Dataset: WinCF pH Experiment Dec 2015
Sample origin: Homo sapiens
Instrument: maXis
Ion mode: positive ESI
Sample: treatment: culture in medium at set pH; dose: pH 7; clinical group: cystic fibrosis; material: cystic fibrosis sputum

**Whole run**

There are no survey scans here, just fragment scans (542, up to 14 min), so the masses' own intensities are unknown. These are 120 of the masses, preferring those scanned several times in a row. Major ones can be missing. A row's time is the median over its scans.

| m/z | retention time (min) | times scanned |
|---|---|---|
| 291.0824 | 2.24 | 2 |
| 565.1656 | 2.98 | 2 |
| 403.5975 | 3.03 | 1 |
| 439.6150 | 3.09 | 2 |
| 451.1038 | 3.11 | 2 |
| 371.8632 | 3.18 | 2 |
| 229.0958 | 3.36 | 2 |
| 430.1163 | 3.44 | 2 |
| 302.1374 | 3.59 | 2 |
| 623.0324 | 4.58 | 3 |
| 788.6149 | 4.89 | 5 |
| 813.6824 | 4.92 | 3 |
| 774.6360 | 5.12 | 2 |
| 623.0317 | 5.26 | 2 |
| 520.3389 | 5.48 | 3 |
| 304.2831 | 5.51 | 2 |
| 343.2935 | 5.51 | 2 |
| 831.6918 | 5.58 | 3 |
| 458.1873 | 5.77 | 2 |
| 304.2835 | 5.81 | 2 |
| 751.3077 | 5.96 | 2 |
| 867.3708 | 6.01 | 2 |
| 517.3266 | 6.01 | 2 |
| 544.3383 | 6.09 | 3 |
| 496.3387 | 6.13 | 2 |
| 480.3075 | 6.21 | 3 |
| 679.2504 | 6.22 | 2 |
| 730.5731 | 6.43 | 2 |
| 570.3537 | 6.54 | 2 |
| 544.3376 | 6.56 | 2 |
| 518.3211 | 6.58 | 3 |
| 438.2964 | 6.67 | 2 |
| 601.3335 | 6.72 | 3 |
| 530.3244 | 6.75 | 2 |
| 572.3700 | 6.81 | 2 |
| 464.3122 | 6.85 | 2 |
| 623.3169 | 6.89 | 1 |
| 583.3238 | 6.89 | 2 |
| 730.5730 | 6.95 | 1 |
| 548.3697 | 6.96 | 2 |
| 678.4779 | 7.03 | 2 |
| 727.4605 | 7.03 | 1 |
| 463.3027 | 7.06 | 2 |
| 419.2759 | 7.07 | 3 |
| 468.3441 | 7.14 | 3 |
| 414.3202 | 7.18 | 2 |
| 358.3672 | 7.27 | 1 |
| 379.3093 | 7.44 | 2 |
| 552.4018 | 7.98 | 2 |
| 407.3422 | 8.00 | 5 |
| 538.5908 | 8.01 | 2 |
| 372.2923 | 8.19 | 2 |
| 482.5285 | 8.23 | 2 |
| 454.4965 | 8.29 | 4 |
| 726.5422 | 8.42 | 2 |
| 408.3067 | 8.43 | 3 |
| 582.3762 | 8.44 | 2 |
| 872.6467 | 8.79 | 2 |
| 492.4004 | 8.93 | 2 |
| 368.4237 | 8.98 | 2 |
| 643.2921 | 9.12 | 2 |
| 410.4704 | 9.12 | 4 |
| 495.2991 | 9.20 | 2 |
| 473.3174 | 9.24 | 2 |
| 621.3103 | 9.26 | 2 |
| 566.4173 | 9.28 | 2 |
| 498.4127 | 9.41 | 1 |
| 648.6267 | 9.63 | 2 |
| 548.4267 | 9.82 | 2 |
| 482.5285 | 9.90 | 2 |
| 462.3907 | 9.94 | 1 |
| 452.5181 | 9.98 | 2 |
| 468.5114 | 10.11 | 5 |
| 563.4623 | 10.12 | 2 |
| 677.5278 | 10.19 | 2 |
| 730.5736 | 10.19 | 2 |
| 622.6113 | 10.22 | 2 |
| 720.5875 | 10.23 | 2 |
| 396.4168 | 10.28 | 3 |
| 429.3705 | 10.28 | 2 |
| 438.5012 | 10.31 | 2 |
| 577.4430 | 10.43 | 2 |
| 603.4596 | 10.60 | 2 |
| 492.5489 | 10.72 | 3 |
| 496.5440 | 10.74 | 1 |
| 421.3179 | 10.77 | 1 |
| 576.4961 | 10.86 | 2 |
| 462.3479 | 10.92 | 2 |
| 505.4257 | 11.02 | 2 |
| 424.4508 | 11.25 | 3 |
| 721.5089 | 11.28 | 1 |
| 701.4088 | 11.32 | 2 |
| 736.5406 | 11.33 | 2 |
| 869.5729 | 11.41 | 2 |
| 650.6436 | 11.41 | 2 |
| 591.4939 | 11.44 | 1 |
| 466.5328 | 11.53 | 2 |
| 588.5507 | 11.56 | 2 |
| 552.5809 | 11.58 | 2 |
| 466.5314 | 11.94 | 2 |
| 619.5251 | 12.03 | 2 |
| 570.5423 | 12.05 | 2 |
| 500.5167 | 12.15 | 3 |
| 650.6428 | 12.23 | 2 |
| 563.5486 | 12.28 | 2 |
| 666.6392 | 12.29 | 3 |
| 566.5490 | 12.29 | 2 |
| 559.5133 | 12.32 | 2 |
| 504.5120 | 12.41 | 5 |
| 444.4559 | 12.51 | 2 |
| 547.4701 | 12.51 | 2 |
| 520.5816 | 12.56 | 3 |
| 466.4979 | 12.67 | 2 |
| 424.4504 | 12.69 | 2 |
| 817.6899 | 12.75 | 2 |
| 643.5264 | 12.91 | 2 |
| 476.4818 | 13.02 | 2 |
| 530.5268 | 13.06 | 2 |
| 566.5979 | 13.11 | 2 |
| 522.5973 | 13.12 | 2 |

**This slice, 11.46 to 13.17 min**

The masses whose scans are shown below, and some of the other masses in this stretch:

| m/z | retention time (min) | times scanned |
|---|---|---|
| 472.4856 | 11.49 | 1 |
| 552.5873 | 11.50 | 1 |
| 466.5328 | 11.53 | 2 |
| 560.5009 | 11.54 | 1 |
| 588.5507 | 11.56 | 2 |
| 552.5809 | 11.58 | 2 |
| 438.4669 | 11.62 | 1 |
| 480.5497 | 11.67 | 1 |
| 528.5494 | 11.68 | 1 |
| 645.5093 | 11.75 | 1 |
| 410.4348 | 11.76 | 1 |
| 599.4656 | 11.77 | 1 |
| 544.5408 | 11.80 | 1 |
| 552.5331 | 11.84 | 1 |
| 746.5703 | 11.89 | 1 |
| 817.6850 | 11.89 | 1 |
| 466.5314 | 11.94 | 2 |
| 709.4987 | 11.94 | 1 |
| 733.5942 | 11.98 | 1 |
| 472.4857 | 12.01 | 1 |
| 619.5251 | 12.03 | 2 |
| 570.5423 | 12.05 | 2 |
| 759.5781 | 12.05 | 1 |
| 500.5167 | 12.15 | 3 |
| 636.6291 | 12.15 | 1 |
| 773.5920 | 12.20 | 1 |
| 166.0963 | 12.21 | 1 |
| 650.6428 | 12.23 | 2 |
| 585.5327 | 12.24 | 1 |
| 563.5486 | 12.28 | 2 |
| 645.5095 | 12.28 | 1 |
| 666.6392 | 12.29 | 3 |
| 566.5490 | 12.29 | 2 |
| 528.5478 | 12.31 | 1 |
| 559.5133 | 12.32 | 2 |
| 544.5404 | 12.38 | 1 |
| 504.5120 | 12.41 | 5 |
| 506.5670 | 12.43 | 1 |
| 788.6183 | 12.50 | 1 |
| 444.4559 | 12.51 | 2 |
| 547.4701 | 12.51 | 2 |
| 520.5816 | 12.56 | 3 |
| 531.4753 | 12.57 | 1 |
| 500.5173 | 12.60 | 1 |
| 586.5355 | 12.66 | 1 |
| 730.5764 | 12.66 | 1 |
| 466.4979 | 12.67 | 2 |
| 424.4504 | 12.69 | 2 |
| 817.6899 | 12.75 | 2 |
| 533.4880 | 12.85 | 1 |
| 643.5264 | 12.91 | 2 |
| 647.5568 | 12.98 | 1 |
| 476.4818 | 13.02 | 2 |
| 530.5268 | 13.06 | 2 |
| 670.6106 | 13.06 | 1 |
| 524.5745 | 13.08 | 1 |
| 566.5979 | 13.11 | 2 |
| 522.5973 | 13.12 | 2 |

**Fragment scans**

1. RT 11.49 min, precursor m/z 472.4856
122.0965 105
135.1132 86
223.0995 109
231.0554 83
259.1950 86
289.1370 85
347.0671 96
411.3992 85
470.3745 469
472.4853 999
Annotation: By mass alone: 122.0965 C8H12N+.

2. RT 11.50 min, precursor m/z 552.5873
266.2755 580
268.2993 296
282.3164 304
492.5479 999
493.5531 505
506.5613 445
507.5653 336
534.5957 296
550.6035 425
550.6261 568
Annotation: Precursor loses CH3NO to 507.5653.

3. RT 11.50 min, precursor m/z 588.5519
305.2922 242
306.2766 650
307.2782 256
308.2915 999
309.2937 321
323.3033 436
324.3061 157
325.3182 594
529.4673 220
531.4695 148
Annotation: Ion formula probably C38H71N2O2+. What was isolated is the M+1 isotope of that ion. Estimated probability 0.68.

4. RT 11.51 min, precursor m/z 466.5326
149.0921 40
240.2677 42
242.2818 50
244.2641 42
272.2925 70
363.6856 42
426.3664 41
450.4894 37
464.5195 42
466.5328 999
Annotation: Ion formula probably C32H68N+.

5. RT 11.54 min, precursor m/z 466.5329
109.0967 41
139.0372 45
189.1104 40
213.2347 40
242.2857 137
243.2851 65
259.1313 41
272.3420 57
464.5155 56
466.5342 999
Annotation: Ion formula probably C32H68N+.

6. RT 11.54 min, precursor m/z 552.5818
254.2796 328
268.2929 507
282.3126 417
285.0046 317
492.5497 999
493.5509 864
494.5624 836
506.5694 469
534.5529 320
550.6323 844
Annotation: Not annotated.

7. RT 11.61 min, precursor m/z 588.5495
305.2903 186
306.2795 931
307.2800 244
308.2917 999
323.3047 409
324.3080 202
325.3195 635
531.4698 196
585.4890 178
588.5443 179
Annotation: Ion formula probably C38H71N2O2+. What was isolated is the M+1 isotope of that ion. Estimated probability 0.55.

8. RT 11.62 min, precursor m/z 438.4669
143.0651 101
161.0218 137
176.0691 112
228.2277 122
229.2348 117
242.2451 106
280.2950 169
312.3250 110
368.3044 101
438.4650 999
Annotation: Ion formula probably C29H60NO+. A better scan would help confirm this.

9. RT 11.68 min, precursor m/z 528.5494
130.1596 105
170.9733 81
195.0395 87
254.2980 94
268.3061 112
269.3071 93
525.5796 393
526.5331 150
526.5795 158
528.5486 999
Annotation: Ion formula probably C37H70N+. A better scan would help confirm this.

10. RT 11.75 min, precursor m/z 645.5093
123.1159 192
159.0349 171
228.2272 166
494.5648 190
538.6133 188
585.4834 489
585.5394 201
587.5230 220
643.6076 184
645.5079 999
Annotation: By mass alone: 123.1159 C9H15+.

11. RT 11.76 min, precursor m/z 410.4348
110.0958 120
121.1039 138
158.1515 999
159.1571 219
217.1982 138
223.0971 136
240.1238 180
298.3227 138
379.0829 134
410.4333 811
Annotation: Ion formula probably C27H56NO+. A better scan would help confirm this. Some main peaks are unassigned, so the spectrum may be mixed.

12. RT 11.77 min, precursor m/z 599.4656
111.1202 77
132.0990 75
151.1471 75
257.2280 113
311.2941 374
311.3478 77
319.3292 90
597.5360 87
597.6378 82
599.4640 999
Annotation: By mass alone: 151.1471 C11H19+.

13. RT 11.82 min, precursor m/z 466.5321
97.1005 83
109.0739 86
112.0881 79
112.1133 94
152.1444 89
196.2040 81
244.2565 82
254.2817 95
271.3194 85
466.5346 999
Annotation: Ion formula probably C32H68N+.

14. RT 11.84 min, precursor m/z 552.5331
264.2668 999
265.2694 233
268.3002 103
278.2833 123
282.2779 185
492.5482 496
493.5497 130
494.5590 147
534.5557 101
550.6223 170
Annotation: [M+H]+ of Cer 18:1;O2/17:0, C35H69NO3 (rule-based lipid annotation).
Peak assignments:
264.2668 C18H34N+
268.3002 C18H38N+
278.2833 C19H36N+
282.2779 C18H36NO+

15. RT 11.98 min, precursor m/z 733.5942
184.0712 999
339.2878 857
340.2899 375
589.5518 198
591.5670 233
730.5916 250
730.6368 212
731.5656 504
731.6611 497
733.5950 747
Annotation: Unknown.

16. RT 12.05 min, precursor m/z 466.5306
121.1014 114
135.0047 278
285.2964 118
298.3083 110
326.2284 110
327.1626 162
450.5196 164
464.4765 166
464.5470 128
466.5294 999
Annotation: Ion formula probably C32H68N+. A better scan would help confirm this. Some main peaks are unassigned, so the spectrum may be mixed.

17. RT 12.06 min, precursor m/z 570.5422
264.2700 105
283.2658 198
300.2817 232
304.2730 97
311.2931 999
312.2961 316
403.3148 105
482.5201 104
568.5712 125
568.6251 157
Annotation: Ion formula probably C35H72NO4+. Estimated probability 0.78.
Peak assignments:
300.2817 C22H36+•
311.2931 C20H39O2+

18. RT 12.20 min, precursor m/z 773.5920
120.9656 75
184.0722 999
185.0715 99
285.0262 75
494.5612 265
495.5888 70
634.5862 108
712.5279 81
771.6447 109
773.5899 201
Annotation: A weak lead: SM 41:6;O2, C46H83N2O6P, [M+H-H2O]+. Estimated probability 0.57.
Peak assignments:
494.5612 C34H72N+
773.5899 C46H82N2O5P+ precursor

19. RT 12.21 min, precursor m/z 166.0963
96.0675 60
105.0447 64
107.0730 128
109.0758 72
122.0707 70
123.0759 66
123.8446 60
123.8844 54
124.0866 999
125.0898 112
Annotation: Likely formula C8H11N3O ([M+H]+, ion C8H12N3O+). Estimated probability 0.91.
Chance of each structure for C8H11N3O [M+H]+:
18% N-(4,6-dimethylpyrimidin-2-yl)acetamide, CC(=O)Nc1nc(C)cc(C)n1
82% not listed
Peak assignments:
105.0447 C6H5N2+ (loss of C2H7NO)
107.0730 C7H9N+•
109.0758 C6H9N2+ (loss of C2H3NO)
122.0707 C6H8N3+ (loss of C2H4O)
124.0866 C6H10N3+ (loss of C2H2O)

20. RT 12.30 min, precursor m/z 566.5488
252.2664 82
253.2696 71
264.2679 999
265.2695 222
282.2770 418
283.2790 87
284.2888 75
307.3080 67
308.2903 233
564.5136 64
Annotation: The fragments point to ceramide: Cer 18:1;O2/18:0, C36H71NO3, [M+H]+. Double-bond positions are not determined.
Peak assignments:
252.2664 C17H34N+
264.2679 C18H34N+
282.2770 C18H36NO+

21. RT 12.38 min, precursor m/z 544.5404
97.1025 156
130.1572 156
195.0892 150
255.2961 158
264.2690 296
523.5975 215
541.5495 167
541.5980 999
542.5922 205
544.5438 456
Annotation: No confident match or formula.

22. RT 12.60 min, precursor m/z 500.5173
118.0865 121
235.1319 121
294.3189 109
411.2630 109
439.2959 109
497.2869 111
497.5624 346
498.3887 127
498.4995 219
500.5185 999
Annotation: By mass alone: 118.0865 C5H12NO2+.

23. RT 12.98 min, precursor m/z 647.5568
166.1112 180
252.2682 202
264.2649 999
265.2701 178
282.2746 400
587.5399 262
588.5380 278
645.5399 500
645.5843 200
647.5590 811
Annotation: Precursor loses C2H4O2 to 587.5399.

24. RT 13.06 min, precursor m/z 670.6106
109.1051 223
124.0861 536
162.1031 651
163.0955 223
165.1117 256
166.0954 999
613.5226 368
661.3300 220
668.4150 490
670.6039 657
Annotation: Ion formula probably C42H81NNaO3+. Another ion of the same compound would help confirm this.

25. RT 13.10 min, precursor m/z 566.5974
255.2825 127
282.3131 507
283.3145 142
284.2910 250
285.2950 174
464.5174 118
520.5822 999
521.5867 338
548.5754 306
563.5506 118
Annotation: Unassigned.

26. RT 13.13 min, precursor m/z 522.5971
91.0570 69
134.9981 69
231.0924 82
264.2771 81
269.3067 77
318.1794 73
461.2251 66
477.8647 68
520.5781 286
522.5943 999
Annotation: Ion formula probably C36H76N+. A better scan would help confirm this.

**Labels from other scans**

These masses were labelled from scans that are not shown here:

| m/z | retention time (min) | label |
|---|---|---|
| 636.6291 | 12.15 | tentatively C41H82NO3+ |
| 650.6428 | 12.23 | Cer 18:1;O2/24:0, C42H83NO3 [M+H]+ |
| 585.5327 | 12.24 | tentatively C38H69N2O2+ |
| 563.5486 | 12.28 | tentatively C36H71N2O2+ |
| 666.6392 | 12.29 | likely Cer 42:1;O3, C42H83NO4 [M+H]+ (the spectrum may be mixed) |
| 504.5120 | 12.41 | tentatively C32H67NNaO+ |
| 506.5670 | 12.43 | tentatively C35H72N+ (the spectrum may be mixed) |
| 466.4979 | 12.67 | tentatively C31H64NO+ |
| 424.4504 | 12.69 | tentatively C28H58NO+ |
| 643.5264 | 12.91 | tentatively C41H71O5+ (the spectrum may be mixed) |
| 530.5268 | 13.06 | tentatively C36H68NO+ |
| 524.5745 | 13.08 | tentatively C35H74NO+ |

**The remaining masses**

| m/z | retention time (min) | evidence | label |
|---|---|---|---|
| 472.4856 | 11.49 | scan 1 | unknown |
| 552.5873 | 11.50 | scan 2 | unknown |
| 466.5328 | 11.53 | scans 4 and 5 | tentatively C32H68N+ |
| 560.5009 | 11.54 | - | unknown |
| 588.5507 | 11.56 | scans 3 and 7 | perhaps an isotope peak of C38H71N2O2+ |
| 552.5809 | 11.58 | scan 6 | unknown |
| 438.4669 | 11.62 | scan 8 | tentatively C29H60NO+ |
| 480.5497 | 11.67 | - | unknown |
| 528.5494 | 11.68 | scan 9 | tentatively C37H70N+ |
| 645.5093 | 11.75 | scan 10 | unknown |
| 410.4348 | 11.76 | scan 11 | tentatively C27H56NO+ (the spectrum may be mixed) |
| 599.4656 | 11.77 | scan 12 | unknown |
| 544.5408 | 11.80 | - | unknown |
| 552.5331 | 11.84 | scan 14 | Cer 18:1;O2/17:0, C35H69NO3 [M+H]+ |
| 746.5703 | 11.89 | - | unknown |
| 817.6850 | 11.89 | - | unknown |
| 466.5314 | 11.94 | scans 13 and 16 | tentatively C32H68N+ |
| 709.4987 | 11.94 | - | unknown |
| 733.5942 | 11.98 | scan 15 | unknown |
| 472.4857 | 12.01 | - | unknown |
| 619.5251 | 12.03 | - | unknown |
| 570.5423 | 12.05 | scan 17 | tentatively C35H72NO4+ |
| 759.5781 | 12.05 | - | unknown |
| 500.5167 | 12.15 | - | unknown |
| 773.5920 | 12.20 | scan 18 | tentatively SM 41:6;O2, C46H83N2O6P [M+H-H2O]+ |
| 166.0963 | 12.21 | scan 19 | probably C8H11N3O [M+H]+ |
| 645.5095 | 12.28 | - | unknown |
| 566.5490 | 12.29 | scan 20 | Cer 18:1;O2/18:0, C36H71NO3 [M+H]+ |
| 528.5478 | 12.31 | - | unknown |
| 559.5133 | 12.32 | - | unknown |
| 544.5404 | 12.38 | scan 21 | unknown |
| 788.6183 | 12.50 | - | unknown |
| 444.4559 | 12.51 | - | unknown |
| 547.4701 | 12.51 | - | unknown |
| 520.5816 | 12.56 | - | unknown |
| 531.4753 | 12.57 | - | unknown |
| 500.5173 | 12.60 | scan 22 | unknown |
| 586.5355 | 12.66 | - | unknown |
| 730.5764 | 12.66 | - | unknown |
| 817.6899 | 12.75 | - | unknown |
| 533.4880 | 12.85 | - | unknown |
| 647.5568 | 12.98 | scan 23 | unknown |
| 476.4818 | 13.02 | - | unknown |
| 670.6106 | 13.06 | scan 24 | tentatively C42H81NNaO3+ |
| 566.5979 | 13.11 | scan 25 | unknown |
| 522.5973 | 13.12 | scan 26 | tentatively C36H76N+ |